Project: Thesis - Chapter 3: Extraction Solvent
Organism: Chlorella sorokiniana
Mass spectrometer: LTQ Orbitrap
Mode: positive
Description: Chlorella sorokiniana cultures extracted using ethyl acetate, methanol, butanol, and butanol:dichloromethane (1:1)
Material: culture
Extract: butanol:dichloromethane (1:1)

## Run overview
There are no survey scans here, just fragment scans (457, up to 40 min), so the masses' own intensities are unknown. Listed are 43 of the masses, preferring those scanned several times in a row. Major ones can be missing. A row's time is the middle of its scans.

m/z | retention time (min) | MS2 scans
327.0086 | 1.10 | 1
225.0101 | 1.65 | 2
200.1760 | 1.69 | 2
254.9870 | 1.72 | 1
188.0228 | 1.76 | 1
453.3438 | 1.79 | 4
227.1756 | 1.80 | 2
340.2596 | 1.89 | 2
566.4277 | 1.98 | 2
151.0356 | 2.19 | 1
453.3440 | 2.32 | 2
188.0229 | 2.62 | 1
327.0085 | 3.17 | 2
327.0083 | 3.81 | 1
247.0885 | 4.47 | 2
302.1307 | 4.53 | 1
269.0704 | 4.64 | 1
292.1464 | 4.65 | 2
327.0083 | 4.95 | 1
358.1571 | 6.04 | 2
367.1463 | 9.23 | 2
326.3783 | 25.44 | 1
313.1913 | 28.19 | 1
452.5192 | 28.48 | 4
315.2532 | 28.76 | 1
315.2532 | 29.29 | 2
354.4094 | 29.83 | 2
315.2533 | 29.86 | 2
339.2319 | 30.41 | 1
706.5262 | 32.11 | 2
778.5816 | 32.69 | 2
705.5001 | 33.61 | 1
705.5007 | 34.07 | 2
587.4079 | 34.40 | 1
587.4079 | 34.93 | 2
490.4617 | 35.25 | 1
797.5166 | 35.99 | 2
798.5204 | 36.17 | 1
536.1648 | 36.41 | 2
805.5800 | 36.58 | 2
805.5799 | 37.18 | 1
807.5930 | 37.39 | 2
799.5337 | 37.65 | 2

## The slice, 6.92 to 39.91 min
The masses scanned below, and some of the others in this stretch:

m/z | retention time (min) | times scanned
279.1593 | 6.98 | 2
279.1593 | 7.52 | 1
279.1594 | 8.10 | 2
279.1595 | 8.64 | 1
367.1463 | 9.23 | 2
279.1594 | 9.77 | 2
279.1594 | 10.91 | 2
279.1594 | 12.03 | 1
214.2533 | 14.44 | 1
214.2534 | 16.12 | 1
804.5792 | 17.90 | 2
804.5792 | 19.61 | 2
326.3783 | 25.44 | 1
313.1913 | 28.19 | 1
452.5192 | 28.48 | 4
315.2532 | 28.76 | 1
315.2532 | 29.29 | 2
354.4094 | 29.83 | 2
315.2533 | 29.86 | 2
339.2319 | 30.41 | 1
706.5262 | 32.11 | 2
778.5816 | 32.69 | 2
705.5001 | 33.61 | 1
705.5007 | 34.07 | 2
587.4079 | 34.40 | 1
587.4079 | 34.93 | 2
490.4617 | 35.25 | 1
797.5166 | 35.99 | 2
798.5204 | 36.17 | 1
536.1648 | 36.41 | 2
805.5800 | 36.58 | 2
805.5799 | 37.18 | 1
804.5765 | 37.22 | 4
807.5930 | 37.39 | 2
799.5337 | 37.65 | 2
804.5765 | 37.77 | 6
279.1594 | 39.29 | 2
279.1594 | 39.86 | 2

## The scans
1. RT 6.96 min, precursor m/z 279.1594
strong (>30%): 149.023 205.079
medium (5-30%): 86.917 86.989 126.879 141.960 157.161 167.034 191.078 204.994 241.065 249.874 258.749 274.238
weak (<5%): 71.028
C16H23O4+; most likely C16H22O4 as [M+H]+. No structure assigned. (p = 0.90). Likely class: Benzene and substituted derivatives. A better scan would help confirm this.
Peaks:
- 167.034: C8H7O4+
- 149.023: C8H5O3+
Ranked candidates for C16H22O4 [M+H]+:
- 27% Dibutyl phthalate, CCCCOC(=O)c1ccccc1C(=O)OCCCC
- 9% Diisobutyl phthalate, CC(C)COC(=O)c1ccccc1C(=O)OCC(C)C
- 3% di-sec-butyl phthalate, CCC(C)OC(=O)c1ccccc1C(=O)OC(C)CC
- 3% MEHP, CCCCC(CC)COC(=O)c1ccccc1C(=O)O
- 58% something else

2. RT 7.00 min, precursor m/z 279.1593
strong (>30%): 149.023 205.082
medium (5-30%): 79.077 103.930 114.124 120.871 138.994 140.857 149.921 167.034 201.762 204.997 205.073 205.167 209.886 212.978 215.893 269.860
[M+H]+ of C16H22O4; a weak lead is Dibutyl phthalate, CCCCOC(=O)c1ccccc1C(=O)OCCCC or something close to it. (p = 0.50). Likely class: Benzene and substituted derivatives.
Peaks:
- 167.034: C8H7O4+
- 149.023: C8H5O3+
Ranked candidates for C16H22O4 [M+H]+:
- 29% Dibutyl phthalate, CCCCOC(=O)c1ccccc1C(=O)OCCCC
- 3% Diisobutyl phthalate, CC(C)COC(=O)c1ccccc1C(=O)OCC(C)C
- 68% something else

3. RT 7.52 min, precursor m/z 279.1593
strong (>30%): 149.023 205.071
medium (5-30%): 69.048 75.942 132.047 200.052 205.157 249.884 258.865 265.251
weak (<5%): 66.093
C16H23O4+; most likely C16H22O4 as [M+H]+. No structure assigned. (p = 0.74). Likely class: Benzene and substituted derivatives. A better scan would help confirm this.
Peaks:
- 149.023: C8H5O3+

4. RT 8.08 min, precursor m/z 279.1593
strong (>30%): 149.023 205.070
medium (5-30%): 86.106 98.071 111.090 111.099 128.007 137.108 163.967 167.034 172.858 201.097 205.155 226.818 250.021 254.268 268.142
[M+H]+ of C16H22O4; a weak lead is Dibutyl phthalate, CCCCOC(=O)c1ccccc1C(=O)OCCCC or something close to it. (p = 0.55). Likely class: Benzene and substituted derivatives. A better scan would help confirm this.
Peaks:
- 167.034: C8H7O4+
- 149.023: C8H5O3+
Ranked candidates for C16H22O4 [M+H]+:
- 31% Dibutyl phthalate, CCCCOC(=O)c1ccccc1C(=O)OCCCC
- 7% Butyl isobutyl phthalate, CCCCOC(=O)c1ccccc1C(=O)OCC(C)C
- 3% Diisobutyl phthalate, CC(C)COC(=O)c1ccccc1C(=O)OCC(C)C
- 59% something else

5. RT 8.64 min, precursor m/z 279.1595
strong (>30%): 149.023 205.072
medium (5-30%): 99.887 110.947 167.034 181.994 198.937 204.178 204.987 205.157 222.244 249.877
C16H23O4+; most likely C16H22O4 as [M+H]+. No structure assigned. (p = 0.73). Likely class: Benzene and substituted derivatives. A better scan would help confirm this.
Peaks:
- 167.034: C8H7O4+
- 149.023: C8H5O3+
Ranked candidates for C16H22O4 [M+H]+:
- 14% Dibutyl phthalate, CCCCOC(=O)c1ccccc1C(=O)OCCCC
- 3% Diisobutyl phthalate, CC(C)COC(=O)c1ccccc1C(=O)OCC(C)C
- 83% something else

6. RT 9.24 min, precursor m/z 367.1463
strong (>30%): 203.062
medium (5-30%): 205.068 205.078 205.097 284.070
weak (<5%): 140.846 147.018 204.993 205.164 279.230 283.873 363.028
Tentative formulas, best first: C18H21F2N2O4+, score 0.09.

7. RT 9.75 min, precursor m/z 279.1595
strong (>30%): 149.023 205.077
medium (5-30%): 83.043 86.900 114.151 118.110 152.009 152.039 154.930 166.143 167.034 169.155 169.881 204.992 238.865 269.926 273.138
C16H23O4+; most likely C16H22O4 as [M+H]+. No structure assigned. A better scan would help confirm this. (p = 0.77).
Peaks:
- 167.034: C8H7O4+
- 149.023: C8H5O3+
Ranked candidates for C16H22O4 [M+H]+:
- 22% Dibutyl phthalate, CCCCOC(=O)c1ccccc1C(=O)OCCCC
- 8% Diisobutyl phthalate, CC(C)COC(=O)c1ccccc1C(=O)OCC(C)C
- 3% di-sec-butyl phthalate, CCC(C)OC(=O)c1ccccc1C(=O)OC(C)CC
- 67% something else

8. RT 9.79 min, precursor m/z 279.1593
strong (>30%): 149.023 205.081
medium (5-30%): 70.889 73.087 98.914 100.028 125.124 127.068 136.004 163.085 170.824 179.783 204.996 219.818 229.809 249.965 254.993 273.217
C16H23O4+; most likely C16H22O4 as [M+H]+. No structure assigned. (p = 0.87). Likely class: Benzene and substituted derivatives. A better scan would help confirm this.
Peaks:
- 149.023: C8H5O3+
Ranked candidates for C16H22O4 [M+H]+:
- 25% Dibutyl phthalate, CCCCOC(=O)c1ccccc1C(=O)OCCCC
- 8% Diisobutyl phthalate, CC(C)COC(=O)c1ccccc1C(=O)OCC(C)C
- 3% di-sec-butyl phthalate, CCC(C)OC(=O)c1ccccc1C(=O)OC(C)CC
- 3% MEHP, CCCCC(CC)COC(=O)c1ccccc1C(=O)O
- 61% something else

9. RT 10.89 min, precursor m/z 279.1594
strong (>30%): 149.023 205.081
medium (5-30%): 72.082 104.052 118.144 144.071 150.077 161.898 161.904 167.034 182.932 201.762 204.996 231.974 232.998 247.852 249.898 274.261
[M+H]+ of C16H22O4; a weak lead is Dibutyl phthalate, CCCCOC(=O)c1ccccc1C(=O)OCCCC or something close to it. (p = 0.60). Likely class: Benzene and substituted derivatives.
Peaks:
- 167.034: C8H7O4+
- 149.023: C8H5O3+
Ranked candidates for C16H22O4 [M+H]+:
- 29% Dibutyl phthalate, CCCCOC(=O)c1ccccc1C(=O)OCCCC
- 4% Diisobutyl phthalate, CC(C)COC(=O)c1ccccc1C(=O)OCC(C)C
- 67% something else

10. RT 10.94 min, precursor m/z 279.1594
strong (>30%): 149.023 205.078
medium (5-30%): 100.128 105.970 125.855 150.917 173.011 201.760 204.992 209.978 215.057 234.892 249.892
[M+H]+ of C16H22O4; a weak lead is Dibutyl phthalate, CCCCOC(=O)c1ccccc1C(=O)OCCCC or something close to it. (p = 0.55). Likely class: Benzene and substituted derivatives. A better scan would help confirm this.
Peaks:
- 149.023: C8H5O3+
Ranked candidates for C16H22O4 [M+H]+:
- 24% Dibutyl phthalate, CCCCOC(=O)c1ccccc1C(=O)OCCCC
- 3% Diisobutyl phthalate, CC(C)COC(=O)c1ccccc1C(=O)OCC(C)C
- 73% something else

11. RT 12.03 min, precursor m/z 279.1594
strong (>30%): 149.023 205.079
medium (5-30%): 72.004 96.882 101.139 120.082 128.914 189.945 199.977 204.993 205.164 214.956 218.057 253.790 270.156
Ion formula probably C16H23O4+. (p = 0.88). Likely class: Benzene and substituted derivatives. A better scan would help confirm this.
Peaks:
- 149.023: C8H5O3+

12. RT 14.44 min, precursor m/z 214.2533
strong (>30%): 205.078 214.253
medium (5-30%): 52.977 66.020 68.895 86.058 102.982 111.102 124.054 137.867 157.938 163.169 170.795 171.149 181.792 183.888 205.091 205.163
Ion formula probably C14H32N+. A better scan would help confirm this.

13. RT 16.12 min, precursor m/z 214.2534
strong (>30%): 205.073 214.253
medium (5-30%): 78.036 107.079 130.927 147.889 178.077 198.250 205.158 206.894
Ion formula probably C14H32N+. A better scan would help confirm this.

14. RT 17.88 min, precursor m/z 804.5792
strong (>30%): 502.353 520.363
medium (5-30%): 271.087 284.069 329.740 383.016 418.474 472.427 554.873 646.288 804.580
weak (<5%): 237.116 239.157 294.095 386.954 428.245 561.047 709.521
C50H78NO7+; most likely C50H77NO7 as [M+H]+. No structure assigned. A better scan would help confirm this. (p = 0.86).
Peaks:
- 804.580: C50H78NO7+ precursor
- 709.521: C48H69O4+
- 520.363: C30H50NO6+
- 502.353: C30H48NO5+

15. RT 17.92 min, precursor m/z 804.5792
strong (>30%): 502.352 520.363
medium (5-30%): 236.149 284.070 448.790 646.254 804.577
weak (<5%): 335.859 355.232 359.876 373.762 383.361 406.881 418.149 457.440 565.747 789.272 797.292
C50H78NO7+; most likely C50H77NO7 as [M+H]+. No structure assigned. (p = 0.91).
Peaks:
- 804.577: C50H78NO7+ precursor
- 520.363: C30H50NO6+
- 502.352: C30H48NO5+
- 457.440: C32H57O+
- 236.149: C10H22NO5+

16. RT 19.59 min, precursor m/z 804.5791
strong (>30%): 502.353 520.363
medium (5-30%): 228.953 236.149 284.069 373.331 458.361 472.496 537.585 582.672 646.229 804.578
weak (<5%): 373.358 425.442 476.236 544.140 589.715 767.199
C50H78NO7+; most likely C50H77NO7 as [M+H]+. No structure assigned. (p = 0.91).
Peaks:
- 804.578: C50H78NO7+ precursor
- 520.363: C30H50NO6+
- 502.353: C30H48NO5+
- 373.331: C22H45O4+
- 236.149: C10H22NO5+

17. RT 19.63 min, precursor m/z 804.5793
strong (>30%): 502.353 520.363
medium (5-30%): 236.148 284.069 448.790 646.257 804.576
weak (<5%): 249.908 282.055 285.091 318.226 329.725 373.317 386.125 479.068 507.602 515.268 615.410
C50H78NO7+; most likely C50H77NO7 as [M+H]+. No structure assigned. (p = 0.91).
Peaks:
- 804.576: C50H78NO7+ precursor
- 520.363: C30H50NO6+
- 502.353: C30H48NO5+
- 236.148: C10H22NO5+

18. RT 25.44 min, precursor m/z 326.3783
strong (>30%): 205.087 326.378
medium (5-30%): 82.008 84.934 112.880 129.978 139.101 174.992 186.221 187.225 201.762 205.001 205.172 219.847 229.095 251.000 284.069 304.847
Ion formula probably C22H48N+. A better scan would help confirm this. Much of the strong signal is not assigned to this ion.

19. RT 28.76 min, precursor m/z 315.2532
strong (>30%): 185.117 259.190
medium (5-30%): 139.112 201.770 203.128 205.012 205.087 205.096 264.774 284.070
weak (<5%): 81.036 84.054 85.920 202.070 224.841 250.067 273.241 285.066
C18H35O4+; most likely C18H34O4 as [M+H]+. No structure assigned. (p = 0.91). Likely class: Fatty Acyls. A better scan would help confirm this.
Peaks:
- 259.190: C14H27O4+ (C4H8 lost)
- 203.128: C10H19O4+
- 185.117: C10H17O3+
- 139.112: C9H15O+
Ranked candidates for C18H34O4 [M+H]+:
- 23% Dibutyl sebacate, CCCCOC(=O)CCCCCCCCC(=O)OCCCC
- 4% 1-O-butyl 10-O-(2-methylpropyl) decanedioate, CCCCOC(=O)CCCCCCCCC(=O)OCC(C)C
- 3% bis(2-methylpropyl) decanedioate, CC(C)COC(=O)CCCCCCCCC(=O)OCC(C)C
- 70% something else

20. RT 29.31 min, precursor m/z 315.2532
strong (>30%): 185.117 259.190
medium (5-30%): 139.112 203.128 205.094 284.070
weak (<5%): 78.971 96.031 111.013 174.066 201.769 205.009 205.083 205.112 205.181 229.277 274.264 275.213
C18H35O4+; most likely C18H34O4 as [M+H]+. No structure assigned. (p = 0.92). Likely class: Fatty Acyls. A better scan would help confirm this.
Peaks:
- 259.190: C14H27O4+ (C4H8 lost)
- 205.181: C11H25O3+
- 203.128: C10H19O4+
- 185.117: C10H17O3+
- 139.112: C9H15O+
Ranked candidates for C18H34O4 [M+H]+:
- 23% Dibutyl sebacate, CCCCOC(=O)CCCCCCCCC(=O)OCCCC
- 4% 1-O-butyl 10-O-(2-methylpropyl) decanedioate, CCCCOC(=O)CCCCCCCCC(=O)OCC(C)C
- 3% bis(2-methylpropyl) decanedioate, CC(C)COC(=O)CCCCCCCCC(=O)OCC(C)C
- 70% something else

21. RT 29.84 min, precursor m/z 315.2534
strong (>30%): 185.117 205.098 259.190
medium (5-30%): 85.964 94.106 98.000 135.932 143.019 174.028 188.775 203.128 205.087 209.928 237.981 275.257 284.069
C18H35O4+; most likely C18H34O4 as [M+H]+. No structure assigned. (p = 0.92). Likely class: Fatty Acyls. A better scan would help confirm this.
Peaks:
- 259.190: C14H27O4+ (C4H8 lost)
- 203.128: C10H19O4+
- 185.117: C10H17O3+
Ranked candidates for C18H34O4 [M+H]+:
- 23% Dibutyl sebacate, CCCCOC(=O)CCCCCCCCC(=O)OCCCC
- 4% 1-O-butyl 10-O-(2-methylpropyl) decanedioate, CCCCOC(=O)CCCCCCCCC(=O)OCC(C)C
- 3% bis(2-methylpropyl) decanedioate, CC(C)COC(=O)CCCCCCCCC(=O)OCC(C)C
- 70% something else

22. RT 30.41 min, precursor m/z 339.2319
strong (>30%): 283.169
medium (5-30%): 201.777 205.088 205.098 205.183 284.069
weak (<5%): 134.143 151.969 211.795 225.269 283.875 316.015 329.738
Precursor loses C4H8 to 283.169. Tentative formulas, best first: C23H31O2+, score 0.10.

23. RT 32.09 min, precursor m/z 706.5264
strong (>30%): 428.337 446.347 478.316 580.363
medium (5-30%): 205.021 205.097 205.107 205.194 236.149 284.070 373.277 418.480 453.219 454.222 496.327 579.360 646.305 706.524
Tentative formulas, best first: C41H72NO8+, score 0.12.

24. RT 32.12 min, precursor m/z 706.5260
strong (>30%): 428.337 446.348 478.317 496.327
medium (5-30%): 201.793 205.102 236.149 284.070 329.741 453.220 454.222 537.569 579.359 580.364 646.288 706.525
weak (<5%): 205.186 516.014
Tentative formulas, best first: C41H72NO8+, score 0.13.

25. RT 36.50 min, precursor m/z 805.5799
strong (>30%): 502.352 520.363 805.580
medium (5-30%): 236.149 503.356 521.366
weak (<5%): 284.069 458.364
Ion formula probably C50H78NO7+.

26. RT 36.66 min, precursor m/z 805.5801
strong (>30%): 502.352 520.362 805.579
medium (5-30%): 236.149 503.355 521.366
Ion formula probably C50H78NO7+.

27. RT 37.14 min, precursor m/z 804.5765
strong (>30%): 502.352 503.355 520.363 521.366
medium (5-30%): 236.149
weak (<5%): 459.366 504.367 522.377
Composition C50H78NO7+; not identified further.

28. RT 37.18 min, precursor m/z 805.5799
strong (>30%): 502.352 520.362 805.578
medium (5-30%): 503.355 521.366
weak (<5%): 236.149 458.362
Ion formula probably C50H78NO7+.

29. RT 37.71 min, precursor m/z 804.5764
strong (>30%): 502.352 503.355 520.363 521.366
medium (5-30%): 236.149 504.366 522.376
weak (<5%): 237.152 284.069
Composition C50H78NO7+; not identified further.

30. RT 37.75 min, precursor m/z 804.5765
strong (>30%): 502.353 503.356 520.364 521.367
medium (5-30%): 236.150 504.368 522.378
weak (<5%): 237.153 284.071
Composition C50H78NO7+; not identified further. (p = 0.91).
Peaks:
- 522.378: C30H52NO6+
- 520.364: C30H50NO6+
- 504.368: C30H50NO5+
- 502.353: C30H48NO5+
- 236.150: C10H22NO5+

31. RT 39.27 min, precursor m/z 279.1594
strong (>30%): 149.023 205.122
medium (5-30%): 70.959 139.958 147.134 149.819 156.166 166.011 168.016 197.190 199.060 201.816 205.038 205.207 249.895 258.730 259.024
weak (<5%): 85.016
C16H23O4+; most likely C16H22O4 as [M+H]+. No structure assigned. (p = 0.92). Likely class: Benzene and substituted derivatives. A better scan would help confirm this.
Peaks:
- 205.122: C13H17O2+ (C3H6O2 lost)
- 149.023: C8H5O3+

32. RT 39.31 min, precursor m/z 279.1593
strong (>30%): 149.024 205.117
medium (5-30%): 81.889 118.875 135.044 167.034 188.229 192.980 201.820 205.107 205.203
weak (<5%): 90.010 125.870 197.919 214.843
C16H23O4+; most likely C16H22O4 as [M+H]+. No structure assigned. (p = 0.90). Likely class: Benzene and substituted derivatives. A better scan would help confirm this.
Peaks:
- 167.034: C8H7O4+
- 149.024: C8H5O3+
- 135.044: C8H7O2+

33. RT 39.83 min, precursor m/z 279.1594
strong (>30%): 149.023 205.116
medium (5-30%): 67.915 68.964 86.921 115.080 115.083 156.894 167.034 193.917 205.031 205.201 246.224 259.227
C16H23O4+; most likely C16H22O4 as [M+H]+. No structure assigned. A better scan would help confirm this. (p = 0.92).
Peaks:
- 167.034: C8H7O4+
- 149.023: C8H5O3+

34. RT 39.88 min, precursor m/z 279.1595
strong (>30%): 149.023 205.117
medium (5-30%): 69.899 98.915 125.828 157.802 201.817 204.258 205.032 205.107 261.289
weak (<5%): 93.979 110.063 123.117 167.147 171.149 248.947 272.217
C16H23O4+; most likely C16H22O4 as [M+H]+. No structure assigned. (p = 0.88). Likely class: Benzene and substituted derivatives. A better scan would help confirm this.
Peaks:
- 149.023: C8H5O3+
- 123.117: C9H15+

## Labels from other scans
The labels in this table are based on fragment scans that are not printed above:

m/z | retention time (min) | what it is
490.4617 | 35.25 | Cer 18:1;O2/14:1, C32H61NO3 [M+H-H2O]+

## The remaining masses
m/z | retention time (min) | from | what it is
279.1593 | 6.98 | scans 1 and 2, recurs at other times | tentatively Dibutyl phthalate or an isomer, C16H22O4 [M+H]+, usually a lab contaminant (perhaps background, or a peak's tail)
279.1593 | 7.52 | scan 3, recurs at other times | probably C16H22O4 [M+H]+ (perhaps background, or a peak's tail)
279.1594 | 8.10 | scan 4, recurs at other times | tentatively Dibutyl phthalate or an isomer, C16H22O4 [M+H]+, usually a lab contaminant (perhaps background, or a peak's tail)
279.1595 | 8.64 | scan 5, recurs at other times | probably C16H22O4 [M+H]+ (perhaps background, or a peak's tail)
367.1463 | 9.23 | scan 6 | unlabelled
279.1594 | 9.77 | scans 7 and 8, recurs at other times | probably C16H22O4 [M+H]+ (perhaps background, or a peak's tail)
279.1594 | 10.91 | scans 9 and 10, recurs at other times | tentatively Dibutyl phthalate or an isomer, C16H22O4 [M+H]+, usually a lab contaminant (perhaps background, or a peak's tail)
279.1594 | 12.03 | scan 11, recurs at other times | tentatively C16H23O4+ (perhaps background, or a peak's tail)
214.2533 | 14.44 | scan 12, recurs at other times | tentatively C14H32N+ (perhaps background, or a peak's tail)
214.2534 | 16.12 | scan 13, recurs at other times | tentatively C14H32N+ (perhaps background, or a peak's tail)
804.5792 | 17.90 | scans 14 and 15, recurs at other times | probably C50H77NO7 [M+H]+ (perhaps background, or a peak's tail)
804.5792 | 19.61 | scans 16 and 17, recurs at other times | probably C50H77NO7 [M+H]+ (perhaps background, or a peak's tail)
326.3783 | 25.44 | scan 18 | tentatively C22H48N+ (the spectrum may be mixed)
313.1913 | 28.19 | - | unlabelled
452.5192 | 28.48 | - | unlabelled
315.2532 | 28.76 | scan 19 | probably C18H34O4 [M+H]+
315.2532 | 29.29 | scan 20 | probably C18H34O4 [M+H]+
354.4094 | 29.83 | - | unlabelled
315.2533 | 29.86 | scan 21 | probably C18H34O4 [M+H]+
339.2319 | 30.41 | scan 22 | unlabelled
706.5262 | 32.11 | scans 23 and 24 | unlabelled
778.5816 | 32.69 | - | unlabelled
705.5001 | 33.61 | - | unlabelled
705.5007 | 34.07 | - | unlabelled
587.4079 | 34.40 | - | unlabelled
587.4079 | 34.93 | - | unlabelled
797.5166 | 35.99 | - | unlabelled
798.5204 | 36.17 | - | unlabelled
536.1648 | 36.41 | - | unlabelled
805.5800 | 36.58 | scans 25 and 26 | perhaps an isotope peak of C50H78NO7+
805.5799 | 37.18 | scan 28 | perhaps an isotope peak of C50H78NO7+
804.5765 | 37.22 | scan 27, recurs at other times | probably C50H78NO7+ (perhaps background, or a peak's tail)
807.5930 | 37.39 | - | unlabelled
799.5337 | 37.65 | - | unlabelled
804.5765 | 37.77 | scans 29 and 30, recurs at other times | probably C50H78NO7+ (perhaps background, or a peak's tail)
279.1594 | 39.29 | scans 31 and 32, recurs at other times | probably C16H22O4 [M+H]+ (perhaps background, or a peak's tail)
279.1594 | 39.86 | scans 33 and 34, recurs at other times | probably C16H22O4 [M+H]+ (perhaps background, or a peak's tail)